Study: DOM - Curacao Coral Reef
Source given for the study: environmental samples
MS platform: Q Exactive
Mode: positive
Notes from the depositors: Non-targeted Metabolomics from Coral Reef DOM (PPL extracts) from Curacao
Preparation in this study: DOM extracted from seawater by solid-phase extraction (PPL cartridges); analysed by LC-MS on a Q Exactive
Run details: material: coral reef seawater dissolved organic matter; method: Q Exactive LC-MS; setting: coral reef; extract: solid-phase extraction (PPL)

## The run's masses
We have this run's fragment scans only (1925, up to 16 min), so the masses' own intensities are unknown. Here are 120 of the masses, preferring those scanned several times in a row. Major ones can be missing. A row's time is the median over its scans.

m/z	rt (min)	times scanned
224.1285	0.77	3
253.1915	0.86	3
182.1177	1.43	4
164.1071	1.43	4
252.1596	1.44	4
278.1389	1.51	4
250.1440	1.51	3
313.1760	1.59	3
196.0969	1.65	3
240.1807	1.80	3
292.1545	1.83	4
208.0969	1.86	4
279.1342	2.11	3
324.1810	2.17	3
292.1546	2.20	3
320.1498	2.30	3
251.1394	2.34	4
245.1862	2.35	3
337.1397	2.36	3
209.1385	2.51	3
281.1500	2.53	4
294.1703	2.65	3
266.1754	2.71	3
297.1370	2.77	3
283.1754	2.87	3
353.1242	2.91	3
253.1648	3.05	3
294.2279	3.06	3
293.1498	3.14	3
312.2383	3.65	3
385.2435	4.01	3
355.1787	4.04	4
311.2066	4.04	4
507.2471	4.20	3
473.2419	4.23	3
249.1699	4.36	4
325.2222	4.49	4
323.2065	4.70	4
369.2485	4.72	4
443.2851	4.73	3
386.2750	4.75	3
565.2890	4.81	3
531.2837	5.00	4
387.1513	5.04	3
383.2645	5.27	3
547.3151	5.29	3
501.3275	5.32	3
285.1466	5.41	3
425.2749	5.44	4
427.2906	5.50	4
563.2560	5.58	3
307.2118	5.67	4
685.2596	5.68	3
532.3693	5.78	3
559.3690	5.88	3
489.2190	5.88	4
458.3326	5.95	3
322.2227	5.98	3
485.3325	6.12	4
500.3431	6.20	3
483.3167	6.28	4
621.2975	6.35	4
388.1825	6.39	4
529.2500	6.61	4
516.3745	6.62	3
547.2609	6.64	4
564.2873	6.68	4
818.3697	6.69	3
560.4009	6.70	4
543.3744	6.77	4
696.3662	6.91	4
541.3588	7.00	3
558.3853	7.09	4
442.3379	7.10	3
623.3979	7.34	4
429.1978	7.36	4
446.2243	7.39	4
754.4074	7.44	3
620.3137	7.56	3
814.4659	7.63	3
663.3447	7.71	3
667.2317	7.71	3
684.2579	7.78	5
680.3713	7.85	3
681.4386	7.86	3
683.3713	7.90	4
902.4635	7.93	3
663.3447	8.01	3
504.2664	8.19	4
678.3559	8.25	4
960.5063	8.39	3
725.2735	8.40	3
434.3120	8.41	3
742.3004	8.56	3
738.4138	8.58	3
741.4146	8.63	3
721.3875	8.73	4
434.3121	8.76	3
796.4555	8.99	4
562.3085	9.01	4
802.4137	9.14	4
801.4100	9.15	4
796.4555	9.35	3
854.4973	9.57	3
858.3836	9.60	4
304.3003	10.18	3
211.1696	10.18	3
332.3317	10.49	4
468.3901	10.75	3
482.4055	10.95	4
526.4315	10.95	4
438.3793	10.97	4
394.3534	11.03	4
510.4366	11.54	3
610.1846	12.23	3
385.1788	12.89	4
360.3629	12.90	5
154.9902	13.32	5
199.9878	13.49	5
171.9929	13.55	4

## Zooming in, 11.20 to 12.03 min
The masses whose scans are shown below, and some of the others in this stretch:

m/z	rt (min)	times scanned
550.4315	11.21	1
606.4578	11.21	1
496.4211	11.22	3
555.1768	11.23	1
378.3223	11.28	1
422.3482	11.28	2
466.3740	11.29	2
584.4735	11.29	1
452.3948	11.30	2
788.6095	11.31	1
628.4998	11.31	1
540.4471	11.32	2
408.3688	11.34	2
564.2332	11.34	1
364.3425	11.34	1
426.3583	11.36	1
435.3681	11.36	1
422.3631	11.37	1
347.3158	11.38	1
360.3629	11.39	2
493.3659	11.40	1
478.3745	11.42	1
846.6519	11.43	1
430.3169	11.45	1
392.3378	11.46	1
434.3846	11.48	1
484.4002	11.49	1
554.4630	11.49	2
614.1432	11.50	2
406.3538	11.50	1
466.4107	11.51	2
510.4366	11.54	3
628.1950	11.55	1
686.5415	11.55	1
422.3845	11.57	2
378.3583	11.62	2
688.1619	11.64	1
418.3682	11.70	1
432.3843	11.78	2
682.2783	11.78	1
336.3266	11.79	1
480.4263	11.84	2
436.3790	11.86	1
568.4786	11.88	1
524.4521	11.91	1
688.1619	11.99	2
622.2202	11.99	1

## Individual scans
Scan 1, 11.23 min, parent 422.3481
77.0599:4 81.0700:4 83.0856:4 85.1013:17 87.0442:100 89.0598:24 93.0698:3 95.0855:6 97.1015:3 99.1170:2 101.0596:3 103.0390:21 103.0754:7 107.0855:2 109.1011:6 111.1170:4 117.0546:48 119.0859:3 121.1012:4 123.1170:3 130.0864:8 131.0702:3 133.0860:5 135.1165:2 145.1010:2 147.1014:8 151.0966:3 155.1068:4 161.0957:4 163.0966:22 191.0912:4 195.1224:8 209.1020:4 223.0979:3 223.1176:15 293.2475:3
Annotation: Ion C22H48NO6+, likely [M+NH4]+ of C22H44O6; structure open. Estimated probability 0.91.
Fragment ions: 77.0599 = C3H9O2+ | 81.0700 = C6H9+ | 83.0856 = C6H11+ | 85.1013 = C6H13+ | 87.0442 = C4H7O2+ | 95.0855 = C7H11+ | 103.0390 = C4H7O3+ | 103.0754 = C5H11O2+ | 109.1011 = C8H13+ | 111.1170 = C8H15+ | 117.0546 = C5H9O3+ | 121.1012 = C9H13+ | 147.1014 = C7H15O3+ | 163.0966 = C7H15O4+ | 191.0912 = C8H15O5+ | 195.1224 = C8H19O5+ | 223.1176 = C9H19O6+
Structure candidates for C22H44O6 [M+NH4]+, most likely first: methyl 2-[2-[2-(2-tridecoxyethoxy)ethoxy]ethoxy]acetate, CCCCCCCCCCCCCOCCOCCOCCOCC(=O)OC, p=0.14 | methyl 3-[2-[2-(2-dodecoxyethoxy)ethoxy]ethoxy]propanoate, CCCCCCCCCCCCOCCOCCOCCOCCC(=O)OC, p=0.05 | something else, p=0.81

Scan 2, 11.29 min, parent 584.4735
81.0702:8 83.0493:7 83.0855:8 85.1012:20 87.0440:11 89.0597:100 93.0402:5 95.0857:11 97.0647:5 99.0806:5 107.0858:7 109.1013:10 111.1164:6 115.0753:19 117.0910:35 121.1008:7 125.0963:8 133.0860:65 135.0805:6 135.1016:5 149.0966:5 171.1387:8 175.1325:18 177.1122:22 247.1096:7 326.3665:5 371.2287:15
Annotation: [M+NH4]+ of C30H62O9; a weak lead is CCCCCCCCCCCCCCOCCOCCOCCOCCOCCOCCOCCOCCO or something close to it. Estimated probability 0.59. Class: Organooxygen compounds.
Fragment ions: 81.0702 = C6H9+ | 83.0493 = C5H7O+ | 83.0855 = C6H11+ | 85.1012 = C6H13+ | 87.0440 = C4H7O2+ | 89.0597 = C4H9O2+ | 95.0857 = C7H11+ | 97.0647 = C6H9O+ | 99.0806 = C6H11O+ | 107.0858 = C8H11+ | 109.1013 = C8H13+ | 111.1164 = C8H15+ | 115.0753 = C6H11O2+ | 117.0910 = C6H13O2+ | 121.1008 = C9H13+ | 125.0963 = C8H13O+ | 133.0860 = C6H13O3+ | 135.0805 = C9H11O+ | 135.1016 = C6H15O3+ | 149.0966 = C10H13O+ | 171.1387 = C10H19O2+ | 175.1325 = C9H19O3+ | 177.1122 = C8H17O4+ | 371.2287 = C16H35O9+

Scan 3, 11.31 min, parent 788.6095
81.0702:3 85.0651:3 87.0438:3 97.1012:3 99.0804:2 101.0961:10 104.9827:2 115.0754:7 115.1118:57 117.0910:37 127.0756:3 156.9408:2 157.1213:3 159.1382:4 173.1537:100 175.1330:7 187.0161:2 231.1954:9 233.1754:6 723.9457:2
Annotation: Ion C40H86NO13+, likely [M+NH4]+ of C40H82O13; structure open. Estimated probability 0.88. Class: Organooxygen compounds.
Fragment ions: 101.0961 = C6H13O+ | 115.0754 = C6H11O2+ | 115.1118 = C7H15O+ | 117.0910 = C6H13O2+ | 173.1537 = C10H21O2+ | 175.1330 = C9H19O3+ | 231.1954 = C13H27O3+ | 233.1754 = C12H25O4+
Structure candidates for C40H82O13 [M+NH4]+, most likely first: CCCCOCC(C)OCC(C)OCC(C)OCC(C)OCC(C)OCC(C)OCC(C)OCC(C)OCC(C)OCC(C)OCC(C)OCC(C)O, p=0.49 | CCCCOC(C)COC(C)COC(C)COC(C)COC(C)COC(C)COC(C)COC(C)COC(C)COC(C)COC(C)COC(C)CO, p=0.15 | something else, p=0.36

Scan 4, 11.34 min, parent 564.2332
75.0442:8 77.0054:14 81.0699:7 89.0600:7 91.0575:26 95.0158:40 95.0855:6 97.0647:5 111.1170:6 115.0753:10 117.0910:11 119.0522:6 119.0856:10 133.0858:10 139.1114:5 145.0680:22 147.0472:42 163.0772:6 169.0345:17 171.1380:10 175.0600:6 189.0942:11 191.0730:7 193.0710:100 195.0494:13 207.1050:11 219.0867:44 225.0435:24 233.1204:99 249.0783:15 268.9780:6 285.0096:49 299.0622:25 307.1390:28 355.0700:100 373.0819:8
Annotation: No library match. No confident formula. Low-mass fragments fit 171.1380 C10H19O2+, 139.1114 C9H15O+, 133.0858 C6H13O3+, 119.0856 C9H11+, 117.0910 C6H13O2+, 115.0753 C6H11O2+, 111.1170 C8H15+, 97.0647 C6H9O+, 95.0855 C7H11+, 89.0600 C4H9O2+, 81.0699 C6H9+, 75.0442 C3H7O2+.

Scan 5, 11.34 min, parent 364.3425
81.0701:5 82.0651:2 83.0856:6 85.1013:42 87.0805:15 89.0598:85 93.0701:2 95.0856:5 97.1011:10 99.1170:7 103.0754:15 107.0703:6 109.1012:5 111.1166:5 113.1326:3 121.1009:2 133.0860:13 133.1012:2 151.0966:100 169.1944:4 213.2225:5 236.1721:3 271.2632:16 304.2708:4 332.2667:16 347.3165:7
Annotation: [M+NH4]+ of C20H42O4; a weak lead is 2-[2-(2-tetradecoxyethoxy)ethoxy]ethanol, CCCCCCCCCCCCCCOCCOCCOCCO or something close to it. Estimated probability 0.58. Class: Organooxygen compounds.
Fragment ions: 81.0701 = C6H9+ | 83.0856 = C6H11+ | 85.1013 = C6H13+ | 87.0805 = C5H11O+ | 95.0856 = C7H11+ | 97.1011 = C7H13+ | 99.1170 = C7H15+ | 103.0754 = C5H11O2+ | 107.0703 = C4H11O3+ | 109.1012 = C8H13+ | 111.1166 = C8H15+ | 151.0966 = C6H15O4+ | 271.2632 = C17H35O2+ | 347.3165 = C20H43O4+

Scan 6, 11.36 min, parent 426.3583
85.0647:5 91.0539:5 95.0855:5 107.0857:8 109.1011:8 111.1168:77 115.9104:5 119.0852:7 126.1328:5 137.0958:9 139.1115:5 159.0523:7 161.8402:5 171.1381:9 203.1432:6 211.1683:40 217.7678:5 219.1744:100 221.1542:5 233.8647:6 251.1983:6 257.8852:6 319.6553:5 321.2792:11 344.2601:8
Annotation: Tentative composition C25H48NO4+. Estimated probability 0.83.
Fragment ions: 85.0647 = C5H9O+ | 91.0539 = C7H7+ | 95.0855 = C7H11+ | 107.0857 = C8H11+ | 109.1011 = C8H13+ | 111.1168 = C8H15+ | 119.0852 = C9H11+ | 137.0958 = C9H13O+ | 139.1115 = C9H15O+ | 171.1381 = C10H19O2+ | 203.1432 = C14H19O+ | 211.1683 = C13H23O2+ | 219.1744 = C15H23O+ | 221.1542 = C14H21O2+ | 321.2792 = C21H37O2+

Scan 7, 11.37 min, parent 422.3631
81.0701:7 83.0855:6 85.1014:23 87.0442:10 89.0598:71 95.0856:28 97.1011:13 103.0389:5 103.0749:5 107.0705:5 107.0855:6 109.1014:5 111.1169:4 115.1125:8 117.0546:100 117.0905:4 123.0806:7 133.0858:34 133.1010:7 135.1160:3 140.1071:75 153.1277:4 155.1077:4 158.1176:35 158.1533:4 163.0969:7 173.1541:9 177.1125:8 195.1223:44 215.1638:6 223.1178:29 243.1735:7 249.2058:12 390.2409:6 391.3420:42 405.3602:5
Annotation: Ion C26H48NO3+, likely [M+H]+ of C26H47NO3; structure open. Estimated probability 0.74.
Fragment ions: 81.0701 = C6H9+ | 83.0855 = C6H11+ | 85.1014 = C6H13+ | 87.0442 = C4H7O2+ | 95.0856 = C7H11+ | 97.1011 = C7H13+ | 103.0389 = C4H7O3+ | 103.0749 = C5H11O2+ | 107.0705 = C4H11O3+ | 107.0855 = C8H11+ | 109.1014 = C8H13+ | 111.1169 = C8H15+ | 115.1125 = C7H15O+ | 117.0546 = C5H9O3+ | 123.0806 = C8H11O+ | 133.1010 = C10H13+ | 140.1071 = C8H14NO+ | 153.1277 = C10H17O+ | 158.1176 = C8H16NO2+ | 173.1541 = C10H21O2+ | 215.1638 = C12H23O3+

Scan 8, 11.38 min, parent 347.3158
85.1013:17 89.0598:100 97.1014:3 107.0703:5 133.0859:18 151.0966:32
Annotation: Appears at about the same time as scan 5, and the two masses fit one molecule, C20H42O4, as [M+NH4]+ there and [M+H]+ here. Likely 2-[2-(2-tetradecoxyethoxy)ethoxy]ethanol, CCCCCCCCCCCCCCOCCOCCOCCO or a close isomer (C20H42O4, [M+H]+). Estimated probability 0.72. Class: Organooxygen compounds.
Fragment ions: 85.1013 = C6H13+ | 107.0703 = C4H11O3+ | 151.0966 = C6H15O4+

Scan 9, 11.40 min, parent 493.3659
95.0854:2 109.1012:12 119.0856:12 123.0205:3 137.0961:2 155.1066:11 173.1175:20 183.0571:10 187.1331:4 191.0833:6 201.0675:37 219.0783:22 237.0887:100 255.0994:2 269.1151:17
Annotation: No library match. Candidate ion formulas, none certain: C26H54O6P+ 0.50. Low-mass fragments fit 173.1175 C9H17O3+, 155.1066 C9H15O2+, 119.0856 C9H11+, 109.1012 C8H13+.

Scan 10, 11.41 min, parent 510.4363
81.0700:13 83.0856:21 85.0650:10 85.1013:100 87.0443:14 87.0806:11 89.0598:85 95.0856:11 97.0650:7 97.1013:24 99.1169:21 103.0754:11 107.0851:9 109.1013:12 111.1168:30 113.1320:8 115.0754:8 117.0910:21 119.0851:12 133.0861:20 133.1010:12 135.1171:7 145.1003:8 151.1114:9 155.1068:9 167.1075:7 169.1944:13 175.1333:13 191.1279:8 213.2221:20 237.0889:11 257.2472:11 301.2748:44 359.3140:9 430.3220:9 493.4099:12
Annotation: [M+NH4]+ of C27H56O7; a weak lead is CCCCCCCCCCCCCCCOCCOCCOCCOCCOCCOCCO or something close to it. Estimated probability 0.52. Class: Organooxygen compounds.
Fragment ions: 81.0700 = C6H9+ | 83.0856 = C6H11+ | 85.0650 = C5H9O+ | 85.1013 = C6H13+ | 87.0443 = C4H7O2+ | 87.0806 = C5H11O+ | 95.0856 = C7H11+ | 97.0650 = C6H9O+ | 97.1013 = C7H13+ | 99.1169 = C7H15+ | 103.0754 = C5H11O2+ | 107.0851 = C8H11+ | 109.1013 = C8H13+ | 111.1168 = C8H15+ | 113.1320 = C8H17+ | 115.0754 = C6H11O2+ | 117.0910 = C6H13O2+ | 119.0851 = C9H11+ | 133.1010 = C10H13+ | 135.1171 = C10H15+ | 145.1003 = C11H13+ | 151.1114 = C10H15O+ | 155.1068 = C9H15O2+ | 167.1075 = C10H15O2+ | 169.1944 = C12H25+ | 175.1333 = C9H19O3+ | 191.1279 = C9H19O4+ | 213.2221 = C14H29O+ | 257.2472 = C16H33O2+ | 493.4099 = C27H57O7+

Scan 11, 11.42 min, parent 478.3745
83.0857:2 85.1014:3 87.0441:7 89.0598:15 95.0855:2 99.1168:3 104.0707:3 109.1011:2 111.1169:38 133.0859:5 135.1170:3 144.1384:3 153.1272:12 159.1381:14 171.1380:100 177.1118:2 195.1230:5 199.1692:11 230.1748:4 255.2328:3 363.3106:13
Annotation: Ion C25H52NO7+, likely [M+NH4]+ of C25H48O7; structure open. A better scan would help confirm this. Estimated probability 0.78.
Fragment ions: 87.0441 = C4H7O2+ | 111.1169 = C8H15+ | 153.1272 = C10H17O+ | 159.1381 = C9H19O2+ | 171.1380 = C10H19O2+ | 195.1230 = C8H19O5+ | 199.1692 = C12H23O2+ | 230.1748 = C12H24NO3+ | 363.3106 = C20H43O5+

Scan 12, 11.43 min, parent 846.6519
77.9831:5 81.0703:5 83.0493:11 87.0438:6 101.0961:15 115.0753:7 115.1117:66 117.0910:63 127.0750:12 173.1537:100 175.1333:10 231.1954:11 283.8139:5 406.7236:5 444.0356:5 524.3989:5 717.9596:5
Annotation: Ion C43H92NO14+, likely [M+NH4]+ of C43H88O14; structure open. Estimated probability 0.82. Class: Organooxygen compounds.
Fragment ions: 81.0703 = C6H9+ | 83.0493 = C5H7O+ | 87.0438 = C4H7O2+ | 101.0961 = C6H13O+ | 115.0753 = C6H11O2+ | 115.1117 = C7H15O+ | 117.0910 = C6H13O2+ | 127.0750 = C7H11O2+ | 173.1537 = C10H21O2+ | 175.1333 = C9H19O3+ | 231.1954 = C13H27O3+
Structure candidates for C43H88O14 [M+NH4]+, most likely first: CCCCOCC(C)OCC(C)OCC(C)OCC(C)OCC(C)OCC(C)OCC(C)OCC(C)OCC(C)OCC(C)OCC(C)OCC(C)OCC(C)O (in silico), p=0.17 | CCCCOC(C)COC(C)COC(C)COC(C)COC(C)COC(C)COC(C)COC(C)COC(C)COC(C)COC(C)COC(C)COC(C)CO, p=0.09 | something else, p=0.74

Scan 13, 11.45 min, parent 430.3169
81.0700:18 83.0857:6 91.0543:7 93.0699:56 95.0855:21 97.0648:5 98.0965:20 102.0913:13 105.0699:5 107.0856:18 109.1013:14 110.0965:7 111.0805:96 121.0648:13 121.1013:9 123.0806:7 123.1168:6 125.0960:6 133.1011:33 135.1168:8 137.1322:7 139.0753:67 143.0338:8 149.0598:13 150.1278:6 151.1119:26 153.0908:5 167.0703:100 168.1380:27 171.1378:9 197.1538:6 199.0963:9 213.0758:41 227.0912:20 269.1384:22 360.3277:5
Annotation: Tentative composition C23H44NO6+. Estimated probability 0.56.
Fragment ions: 81.0700 = C6H9+ | 83.0857 = C6H11+ | 91.0543 = C7H7+ | 93.0699 = C7H9+ | 95.0855 = C7H11+ | 97.0648 = C6H9O+ | 98.0965 = C6H12N+ | 102.0913 = C5H12NO+ | 105.0699 = C8H9+ | 107.0856 = C8H11+ | 109.1013 = C8H13+ | 110.0965 = C7H12N+ | 111.0805 = C7H11O+ | 121.0648 = C8H9O+ | 121.1013 = C9H13+ | 123.0806 = C8H11O+ | 123.1168 = C9H15+ | 125.0960 = C8H13O+ | 133.1011 = C10H13+ | 135.1168 = C10H15+ | 137.1322 = C10H17+ | 139.0753 = C8H11O2+ | 143.0338 = C6H7O4+ | 149.0598 = C9H9O2+ | 150.1278 = C10H16N+ | 151.1119 = C10H15O+ | 153.0908 = C9H13O2+ | 167.0703 = C9H11O3+ | 168.1380 = C10H18NO+ | 171.1378 = C10H19O2+ | 197.1538 = C12H21O2+ | 199.0963 = C10H15O4+ | 213.0758 = C10H13O5+ | 227.0912 = C11H15O5+

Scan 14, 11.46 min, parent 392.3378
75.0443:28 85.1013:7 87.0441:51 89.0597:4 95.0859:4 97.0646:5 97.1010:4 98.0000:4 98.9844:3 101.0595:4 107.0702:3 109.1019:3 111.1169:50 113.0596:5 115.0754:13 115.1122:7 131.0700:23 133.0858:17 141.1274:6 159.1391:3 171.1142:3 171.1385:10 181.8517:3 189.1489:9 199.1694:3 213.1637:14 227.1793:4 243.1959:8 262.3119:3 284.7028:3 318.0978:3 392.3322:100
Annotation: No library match. Candidate ion formulas, none certain: C21H46NO5+ 0.84. Under C21H46NO5+: assigned ions: 213.1637 C16H21+, 199.1694 C12H23O2+, 189.1489 C10H21O3+, 171.1385 C10H19O2+, 141.1274 C9H17O+, 131.0700 C6H11O3+, 115.1122 C7H15O+, 115.0754 C6H11O2+, 113.0596 C6H9O2+, 111.1169 C8H15+, 109.1019 C8H13+, 107.0702 C4H11O3+, 101.0595 C5H9O2+, 97.1010 C7H13+, 97.0646 C6H9O+, 95.0859 C7H11+, 87.0441 C4H7O2+, 85.1013 C6H13+, 75.0443 C3H7O2+.

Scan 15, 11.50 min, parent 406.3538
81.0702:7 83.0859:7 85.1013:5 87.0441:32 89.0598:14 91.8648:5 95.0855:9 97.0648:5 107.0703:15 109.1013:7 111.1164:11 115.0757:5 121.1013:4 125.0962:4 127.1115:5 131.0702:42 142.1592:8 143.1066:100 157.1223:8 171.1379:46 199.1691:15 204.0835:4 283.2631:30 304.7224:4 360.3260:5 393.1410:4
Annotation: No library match. Candidate ion formulas, none certain: C22H48NO5+ 0.68. Under C22H48NO5+: assigned product ions: 199.1691 C12H23O2+, 171.1379 C10H19O2+, 157.1223 C9H17O2+, 143.1066 C8H15O2+, 131.0702 C6H11O3+, 127.1115 C8H15O+, 121.1013 C9H13+, 115.0757 C6H11O2+, 111.1164 C8H15+, 109.1013 C8H13+, 107.0703 C4H11O3+, 97.0648 C6H9O+, 95.0855 C7H11+, 87.0441 C4H7O2+, 85.1013 C6H13+, 83.0859 C6H11+, 81.0702 C6H9+.

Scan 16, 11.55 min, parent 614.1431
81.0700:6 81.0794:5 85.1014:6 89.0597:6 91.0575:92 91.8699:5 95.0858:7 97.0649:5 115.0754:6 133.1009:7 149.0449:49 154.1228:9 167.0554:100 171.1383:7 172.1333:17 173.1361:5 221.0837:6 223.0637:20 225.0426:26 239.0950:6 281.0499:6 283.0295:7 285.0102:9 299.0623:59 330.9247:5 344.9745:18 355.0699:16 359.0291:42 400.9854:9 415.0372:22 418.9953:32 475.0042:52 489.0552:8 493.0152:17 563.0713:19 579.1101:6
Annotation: Reads as siloxane background ion. Estimated probability 0.95.

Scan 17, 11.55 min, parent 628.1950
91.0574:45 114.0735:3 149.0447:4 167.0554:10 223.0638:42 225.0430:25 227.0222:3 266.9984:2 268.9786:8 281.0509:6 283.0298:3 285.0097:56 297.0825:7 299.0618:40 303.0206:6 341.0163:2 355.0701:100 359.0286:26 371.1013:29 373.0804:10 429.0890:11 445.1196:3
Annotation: Reads as siloxane background ion. Estimated probability 0.95.

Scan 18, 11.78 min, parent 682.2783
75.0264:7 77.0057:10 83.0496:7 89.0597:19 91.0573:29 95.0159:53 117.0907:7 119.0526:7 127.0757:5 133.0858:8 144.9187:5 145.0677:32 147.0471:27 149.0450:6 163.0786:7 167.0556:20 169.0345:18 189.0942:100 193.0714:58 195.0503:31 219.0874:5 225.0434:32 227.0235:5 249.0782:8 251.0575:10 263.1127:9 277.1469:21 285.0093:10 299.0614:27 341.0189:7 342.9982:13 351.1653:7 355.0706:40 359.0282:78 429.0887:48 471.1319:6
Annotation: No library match. No confident formula. Low-mass fragments fit 133.0858 C6H13O3+, 127.0757 C7H11O2+, 117.0907 C6H13O2+, 89.0597 C4H9O2+, 83.0496 C5H7O+. Possible markers: 89.0597 (polyethylene glycol unit).

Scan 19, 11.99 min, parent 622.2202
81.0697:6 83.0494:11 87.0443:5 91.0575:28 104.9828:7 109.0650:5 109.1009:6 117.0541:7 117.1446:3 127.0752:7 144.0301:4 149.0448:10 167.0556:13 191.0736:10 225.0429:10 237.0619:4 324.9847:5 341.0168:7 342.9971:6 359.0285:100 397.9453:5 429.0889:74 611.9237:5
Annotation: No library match. No confident formula. Low-mass fragments fit 149.0448 C5H9O5+, 127.0752 C7H11O2+, 117.0541 C5H9O3+, 109.1009 C8H13+, 109.0650 C7H9O+, 87.0443 C4H7O2+, 83.0494 C5H7O+, 81.0697 C6H9+.

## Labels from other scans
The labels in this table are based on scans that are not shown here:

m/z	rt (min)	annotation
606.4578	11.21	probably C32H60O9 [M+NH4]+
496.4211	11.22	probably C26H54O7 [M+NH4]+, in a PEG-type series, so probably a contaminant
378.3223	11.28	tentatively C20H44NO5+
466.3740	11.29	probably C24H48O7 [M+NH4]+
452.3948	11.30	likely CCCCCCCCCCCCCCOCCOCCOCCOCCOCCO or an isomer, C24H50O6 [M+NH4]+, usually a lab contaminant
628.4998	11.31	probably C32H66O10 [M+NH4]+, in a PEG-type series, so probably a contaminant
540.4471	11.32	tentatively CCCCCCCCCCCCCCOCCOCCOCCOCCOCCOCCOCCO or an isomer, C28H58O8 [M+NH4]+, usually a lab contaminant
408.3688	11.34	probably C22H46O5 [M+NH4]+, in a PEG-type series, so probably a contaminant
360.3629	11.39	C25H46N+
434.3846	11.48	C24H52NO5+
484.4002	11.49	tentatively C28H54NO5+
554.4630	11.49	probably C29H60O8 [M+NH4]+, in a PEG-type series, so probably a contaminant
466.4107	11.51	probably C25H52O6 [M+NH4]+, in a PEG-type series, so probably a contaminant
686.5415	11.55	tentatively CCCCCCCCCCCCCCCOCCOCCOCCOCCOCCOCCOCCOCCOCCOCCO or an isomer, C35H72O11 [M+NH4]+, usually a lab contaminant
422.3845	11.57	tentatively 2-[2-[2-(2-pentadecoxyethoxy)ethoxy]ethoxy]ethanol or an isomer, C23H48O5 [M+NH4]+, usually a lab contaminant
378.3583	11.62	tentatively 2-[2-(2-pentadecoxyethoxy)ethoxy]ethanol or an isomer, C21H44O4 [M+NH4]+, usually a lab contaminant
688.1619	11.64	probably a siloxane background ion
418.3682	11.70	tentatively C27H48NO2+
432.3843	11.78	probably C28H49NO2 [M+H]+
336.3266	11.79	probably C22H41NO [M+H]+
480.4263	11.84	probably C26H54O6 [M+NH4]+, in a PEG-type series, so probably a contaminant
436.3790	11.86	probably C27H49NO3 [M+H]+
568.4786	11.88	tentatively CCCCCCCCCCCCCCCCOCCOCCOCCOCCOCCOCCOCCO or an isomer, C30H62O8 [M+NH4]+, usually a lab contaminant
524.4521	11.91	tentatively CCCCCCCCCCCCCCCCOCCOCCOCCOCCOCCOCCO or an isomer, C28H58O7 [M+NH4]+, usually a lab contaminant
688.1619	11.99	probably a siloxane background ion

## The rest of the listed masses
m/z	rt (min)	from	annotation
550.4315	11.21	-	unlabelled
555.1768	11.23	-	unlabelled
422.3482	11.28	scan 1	probably C22H44O6 [M+NH4]+
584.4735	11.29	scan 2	tentatively CCCCCCCCCCCCCCOCCOCCOCCOCCOCCOCCOCCOCCO or an isomer, C30H62O9 [M+NH4]+, usually a lab contaminant
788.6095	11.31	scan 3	probably C40H82O13 [M+NH4]+
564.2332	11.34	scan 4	unlabelled
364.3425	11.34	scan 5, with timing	probably [M+NH4]+ of the molecule that gives 347.3158 (likely 2-[2-(2-tetradecoxyethoxy)ethoxy]ethanol or an isomer), usually a lab contaminant
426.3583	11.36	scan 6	tentatively C25H48NO4+
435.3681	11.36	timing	probably [M+H]+ of the molecule that gives 452.3948 (likely CCCCCCCCCCCCCCOCCOCCOCCOCCOCCO or an isomer), usually a lab contaminant
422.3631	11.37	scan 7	probably C26H47NO3 [M+H]+
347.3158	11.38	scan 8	likely 2-[2-(2-tetradecoxyethoxy)ethoxy]ethanol or an isomer, C20H42O4 [M+H]+, usually a lab contaminant
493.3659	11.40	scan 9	unlabelled
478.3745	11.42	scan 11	probably C25H48O7 [M+NH4]+
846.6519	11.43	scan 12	probably C43H88O14 [M+NH4]+
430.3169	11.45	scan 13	tentatively C23H44NO6+
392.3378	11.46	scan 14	unlabelled
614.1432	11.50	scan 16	probably a siloxane background ion
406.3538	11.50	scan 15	unlabelled
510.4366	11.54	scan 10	tentatively CCCCCCCCCCCCCCCOCCOCCOCCOCCOCCOCCO or an isomer, C27H56O7 [M+NH4]+, usually a lab contaminant
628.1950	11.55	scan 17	probably a siloxane background ion
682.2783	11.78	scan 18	unlabelled
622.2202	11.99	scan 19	unlabelled

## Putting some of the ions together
- At 11.30 min, 2 masses probably come from one molecule, likely CCCCCCCCCCCCCCOCCOCCOCCOCCOCCO or an isomer (C24H50O6), usually a lab contaminant: 452.3948 [M+NH4]+ and 435.3681 [M+H]+.
- At 11.38 min, 2 masses probably come from one molecule, likely 2-[2-(2-tetradecoxyethoxy)ethoxy]ethanol or an isomer (C20H42O4), usually a lab contaminant: 347.3158 [M+H]+ and 364.3425 [M+NH4]+.